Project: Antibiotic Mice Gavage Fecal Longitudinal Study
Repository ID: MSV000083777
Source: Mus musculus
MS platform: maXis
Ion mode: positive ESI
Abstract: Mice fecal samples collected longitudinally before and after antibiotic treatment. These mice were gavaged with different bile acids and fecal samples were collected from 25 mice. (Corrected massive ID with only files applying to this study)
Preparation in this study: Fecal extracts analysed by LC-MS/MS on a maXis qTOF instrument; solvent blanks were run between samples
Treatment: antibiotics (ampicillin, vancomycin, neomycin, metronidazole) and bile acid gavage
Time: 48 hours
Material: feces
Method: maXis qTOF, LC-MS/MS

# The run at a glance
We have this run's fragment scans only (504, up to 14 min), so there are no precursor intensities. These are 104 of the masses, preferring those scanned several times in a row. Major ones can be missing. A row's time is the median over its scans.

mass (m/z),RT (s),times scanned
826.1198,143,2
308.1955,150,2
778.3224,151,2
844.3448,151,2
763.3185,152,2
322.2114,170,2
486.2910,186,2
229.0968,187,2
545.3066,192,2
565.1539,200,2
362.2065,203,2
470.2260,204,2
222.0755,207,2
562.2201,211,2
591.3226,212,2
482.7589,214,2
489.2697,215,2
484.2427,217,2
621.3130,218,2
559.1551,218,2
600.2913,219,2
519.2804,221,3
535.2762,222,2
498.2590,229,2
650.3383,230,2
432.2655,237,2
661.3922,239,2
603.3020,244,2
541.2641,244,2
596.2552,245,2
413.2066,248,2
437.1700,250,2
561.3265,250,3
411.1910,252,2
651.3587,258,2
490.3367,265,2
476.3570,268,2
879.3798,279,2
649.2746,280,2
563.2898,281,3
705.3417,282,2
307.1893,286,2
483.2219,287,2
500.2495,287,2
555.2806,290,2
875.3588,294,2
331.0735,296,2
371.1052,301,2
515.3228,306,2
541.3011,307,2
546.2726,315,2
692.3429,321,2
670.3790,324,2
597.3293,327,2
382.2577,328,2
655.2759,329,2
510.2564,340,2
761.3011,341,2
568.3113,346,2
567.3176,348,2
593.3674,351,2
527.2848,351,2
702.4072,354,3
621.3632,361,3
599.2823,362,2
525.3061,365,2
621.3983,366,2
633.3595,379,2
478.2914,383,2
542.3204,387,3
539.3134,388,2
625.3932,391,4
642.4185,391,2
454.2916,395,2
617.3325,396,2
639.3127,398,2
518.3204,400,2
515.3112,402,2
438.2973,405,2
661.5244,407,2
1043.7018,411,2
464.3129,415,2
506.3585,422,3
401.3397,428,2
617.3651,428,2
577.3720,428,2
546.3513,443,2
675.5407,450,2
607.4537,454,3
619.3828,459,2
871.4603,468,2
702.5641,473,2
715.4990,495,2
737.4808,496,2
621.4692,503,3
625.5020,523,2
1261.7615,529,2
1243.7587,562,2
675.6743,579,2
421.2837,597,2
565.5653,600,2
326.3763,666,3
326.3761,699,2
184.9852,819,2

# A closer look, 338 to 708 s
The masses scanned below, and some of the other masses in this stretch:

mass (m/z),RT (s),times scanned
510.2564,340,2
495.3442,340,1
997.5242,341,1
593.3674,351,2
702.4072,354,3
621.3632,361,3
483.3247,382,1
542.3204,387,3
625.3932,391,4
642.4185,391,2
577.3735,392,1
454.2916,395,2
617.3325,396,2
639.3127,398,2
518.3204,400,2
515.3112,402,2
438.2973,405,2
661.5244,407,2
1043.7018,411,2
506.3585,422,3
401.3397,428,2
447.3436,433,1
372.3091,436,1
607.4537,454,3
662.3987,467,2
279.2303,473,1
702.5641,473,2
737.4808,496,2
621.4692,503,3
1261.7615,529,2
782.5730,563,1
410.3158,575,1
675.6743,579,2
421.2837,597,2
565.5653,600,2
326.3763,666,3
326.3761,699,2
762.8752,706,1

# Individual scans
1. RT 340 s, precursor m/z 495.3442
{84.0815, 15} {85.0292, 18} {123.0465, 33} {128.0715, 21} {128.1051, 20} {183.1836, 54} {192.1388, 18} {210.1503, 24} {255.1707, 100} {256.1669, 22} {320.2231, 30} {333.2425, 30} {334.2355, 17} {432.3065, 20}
Best ion formula, uncertain: C27H47N2O6+. This scan alone may not settle the call. Confidence 0.59.
Peaks:
- 334.2355: C20H32NO3+ loss of C7H15NO3
- 333.2425: C21H33O3+ loss of C6H14N2O3
- 320.2231: C19H30NO3+ loss of C8H17NO3
- 255.1707: C13H23N2O3+
- 192.1388: C12H18NO+
- 85.0292: C4H5O2+
- 84.0815: C5H10N+

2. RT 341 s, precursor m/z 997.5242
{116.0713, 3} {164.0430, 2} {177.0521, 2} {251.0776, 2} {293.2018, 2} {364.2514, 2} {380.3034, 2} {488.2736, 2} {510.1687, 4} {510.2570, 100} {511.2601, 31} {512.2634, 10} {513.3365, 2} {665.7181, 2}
Ion C52H74N6NaO12+, likely [2M+Na]+ of C26H37N3O6; structure open. Confidence 0.88. Class: Carboxylic acids and derivatives. This ion alone may not settle the call.

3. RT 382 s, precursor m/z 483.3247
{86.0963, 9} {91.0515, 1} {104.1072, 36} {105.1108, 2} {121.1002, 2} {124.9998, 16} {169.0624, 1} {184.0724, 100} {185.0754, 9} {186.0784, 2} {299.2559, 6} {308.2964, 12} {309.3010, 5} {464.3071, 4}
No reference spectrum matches. No confident formula. Fragments with one fitting formula: 104.1072 C5H14NO+, 86.0963 C5H12N+. Often a marker: 104.1072 (choline); isomers are possible.

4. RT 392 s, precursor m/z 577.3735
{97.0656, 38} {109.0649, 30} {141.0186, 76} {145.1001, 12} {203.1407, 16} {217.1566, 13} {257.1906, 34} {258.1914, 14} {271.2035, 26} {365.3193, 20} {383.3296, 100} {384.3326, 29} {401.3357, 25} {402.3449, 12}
Ion C33H53O8+, likely [M+H]+ of C33H52O8; structure open. Confidence 0.84. Class: Steroids and steroid derivatives.
Peaks:
- 383.3296: C27H43O+ loss of C6H10O7
- 365.3193: C27H41+
- 271.2035: C19H27O+
- 257.1906: C18H25O+
- 145.1001: C11H13+
- 141.0186: C6H5O4+
- 109.0649: C7H9O+

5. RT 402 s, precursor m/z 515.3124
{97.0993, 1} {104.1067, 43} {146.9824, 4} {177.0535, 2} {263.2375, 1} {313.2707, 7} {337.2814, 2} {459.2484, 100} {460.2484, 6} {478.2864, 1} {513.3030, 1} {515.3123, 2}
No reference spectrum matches. No confident formula. Precursor loses C4H8 to 459.2484. Fragments with one fitting formula: 104.1067 C5H14NO+. Often a marker: 104.1067 (choline); isomers are possible.

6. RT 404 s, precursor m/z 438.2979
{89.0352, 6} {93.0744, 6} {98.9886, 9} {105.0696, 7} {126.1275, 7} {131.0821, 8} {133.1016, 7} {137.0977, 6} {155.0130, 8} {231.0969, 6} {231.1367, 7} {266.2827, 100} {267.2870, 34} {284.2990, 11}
Tentatively the lipid LPE O-16:1 (C21H44NO6P, [M+H]+). Confidence 0.56.
Peaks:
- 266.2827: C18H36N+ loss of C3H9O6P
- 231.1367: C15H19O2+
- 133.1016: C10H13+
- 126.1275: C8H16N+
- 105.0696: C8H9+

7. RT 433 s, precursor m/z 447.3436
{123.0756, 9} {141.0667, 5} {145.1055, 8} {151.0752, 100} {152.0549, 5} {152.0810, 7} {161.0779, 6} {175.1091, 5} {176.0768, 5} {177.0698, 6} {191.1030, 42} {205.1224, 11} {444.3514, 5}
Composition C28H47O4+; not identified further. This scan alone may not settle the call. Confidence 0.90.
Peaks:
- 205.1224: C13H17O2+
- 177.0698: C14H9+
- 151.0752: C9H11O2+
Structure candidates for C28H46O4 [M+H]+, most likely first:
- 11% 13'-Carboxy-gamma-tocopherol, Cc1c(O)cc2c(c1C)OC(C)(CCCC(C)CCCC(C)CCCC(C)C(=O)O)CC2
- 89% other

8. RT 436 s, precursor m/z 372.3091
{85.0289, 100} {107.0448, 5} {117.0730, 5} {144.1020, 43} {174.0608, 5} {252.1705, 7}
Best ion formula, uncertain: C21H42NO4+. Confidence 0.84. Class: Fatty Acyls.
Peaks:
- 144.1020: C7H14NO2+
- 85.0289: C4H5O2+

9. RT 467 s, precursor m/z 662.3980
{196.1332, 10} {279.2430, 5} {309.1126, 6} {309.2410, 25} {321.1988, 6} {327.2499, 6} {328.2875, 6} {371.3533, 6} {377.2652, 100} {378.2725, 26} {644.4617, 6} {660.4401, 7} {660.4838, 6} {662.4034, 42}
[M+Na]+ of C33H57N3O9; a weak lead is Enniatin B, CC(C)C1OC(=O)C(C(C)C)N(C)C(=O)C(C(C)C)OC(=O)C(C(C)C)N(C)C(=O)C(C(C)C)OC(=O)C(C(C)C)N(C)C1=O or something close to it. Confidence 0.69. Class: Peptidomimetics. This scan alone may not settle the call.
Peaks:
- 662.4034: C33H57N3NaO9+ (precursor)
- 327.2499: C17H36NaO4+
- 309.1126: C19H17O4+
- 279.2430: C17H31N2O+
- 196.1332: C11H18NO2+
Structure candidates for C33H57N3O9 [M+Na]+, most likely first:
- 23% Enniatin B, CC(C)C1OC(=O)C(C(C)C)N(C)C(=O)C(C(C)C)OC(=O)C(C(C)C)N(C)C(=O)C(C(C)C)OC(=O)C(C(C)C)N(C)C1=O
- 3% CCC(C)C1OC(=O)C(C(C)C)N(C)C(=O)C(C(C)C)OC(=O)C(C(C)C)N(C)C(=O)C(C(C)C)OC(=O)C(C(C)C)NC1=O
- 74% other

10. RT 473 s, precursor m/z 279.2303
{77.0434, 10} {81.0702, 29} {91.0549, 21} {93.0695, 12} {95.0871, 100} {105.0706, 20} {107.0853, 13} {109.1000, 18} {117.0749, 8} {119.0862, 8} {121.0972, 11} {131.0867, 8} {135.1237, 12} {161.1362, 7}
Composition C18H31O2+; not identified further. This scan alone may not settle the call. Some main peaks are unassigned, so the spectrum may be mixed.

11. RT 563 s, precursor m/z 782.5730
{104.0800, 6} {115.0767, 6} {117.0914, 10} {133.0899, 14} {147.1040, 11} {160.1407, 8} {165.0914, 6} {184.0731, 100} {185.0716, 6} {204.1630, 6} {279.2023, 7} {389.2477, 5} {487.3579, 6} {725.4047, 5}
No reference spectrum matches. No confident formula. Fragments with one fitting formula: 165.0914 C10H13O2+, 117.0914 C6H13O2+.

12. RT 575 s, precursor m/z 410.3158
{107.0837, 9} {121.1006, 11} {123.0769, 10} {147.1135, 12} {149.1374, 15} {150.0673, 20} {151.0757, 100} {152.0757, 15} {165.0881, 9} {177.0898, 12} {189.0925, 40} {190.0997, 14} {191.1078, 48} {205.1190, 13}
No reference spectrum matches. No confident formula. Fragments with one fitting formula: 151.0757 C9H11O2+, 121.1006 C9H13+.

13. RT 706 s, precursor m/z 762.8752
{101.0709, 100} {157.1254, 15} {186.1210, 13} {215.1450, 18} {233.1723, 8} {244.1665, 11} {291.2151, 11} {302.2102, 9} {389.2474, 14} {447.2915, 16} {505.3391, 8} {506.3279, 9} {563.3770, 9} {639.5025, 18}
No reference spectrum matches. No confident formula. Fragments with one fitting formula: 101.0709 C4H9N2O+.

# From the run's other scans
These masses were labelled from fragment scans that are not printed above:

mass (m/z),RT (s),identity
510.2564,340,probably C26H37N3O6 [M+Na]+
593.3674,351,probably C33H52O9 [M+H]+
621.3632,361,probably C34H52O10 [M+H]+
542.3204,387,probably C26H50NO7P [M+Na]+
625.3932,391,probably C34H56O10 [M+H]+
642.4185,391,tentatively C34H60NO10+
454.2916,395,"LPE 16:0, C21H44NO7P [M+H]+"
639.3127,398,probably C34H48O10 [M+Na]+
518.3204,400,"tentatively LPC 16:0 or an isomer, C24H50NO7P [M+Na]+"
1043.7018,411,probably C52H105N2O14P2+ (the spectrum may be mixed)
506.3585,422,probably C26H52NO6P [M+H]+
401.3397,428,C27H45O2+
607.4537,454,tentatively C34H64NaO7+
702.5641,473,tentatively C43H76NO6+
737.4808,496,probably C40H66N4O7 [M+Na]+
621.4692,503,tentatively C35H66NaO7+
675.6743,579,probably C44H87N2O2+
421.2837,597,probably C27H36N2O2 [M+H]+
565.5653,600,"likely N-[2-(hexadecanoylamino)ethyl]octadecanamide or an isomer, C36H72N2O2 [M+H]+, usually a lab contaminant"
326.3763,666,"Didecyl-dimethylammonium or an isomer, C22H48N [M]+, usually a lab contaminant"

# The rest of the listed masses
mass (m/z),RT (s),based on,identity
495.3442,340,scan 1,tentatively C27H47N2O6+
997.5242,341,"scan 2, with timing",probably [2M+Na]+ of the molecule that gives 510.2564 (C26H37N3O6)
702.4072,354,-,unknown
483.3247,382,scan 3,unknown
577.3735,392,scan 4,probably C33H52O8 [M+H]+
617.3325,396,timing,probably [M+H]+ of the molecule that gives 639.3127 (C34H48O10)
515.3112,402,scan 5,unknown
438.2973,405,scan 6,"tentatively LPE O-16:1, C21H44NO6P [M+H]+"
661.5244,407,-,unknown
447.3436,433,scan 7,probably C28H47O4+
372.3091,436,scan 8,tentatively C21H42NO4+
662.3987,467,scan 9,"tentatively Enniatin B or an isomer, C33H57N3O9 [M+Na]+"
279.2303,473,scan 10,probably C18H31O2+ (the spectrum may be mixed)
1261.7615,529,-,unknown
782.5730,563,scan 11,unknown
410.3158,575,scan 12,unknown
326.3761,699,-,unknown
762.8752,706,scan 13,unknown

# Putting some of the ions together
- At 340 s, 2 masses probably come from one molecule, C26H37N3O6: 510.2564 [M+Na]+ and 997.5242 [2M+Na]+.
- At 398 s, 2 masses probably come from one molecule, C34H48O10: 639.3127 [M+Na]+ and 617.3325 [M+H]+.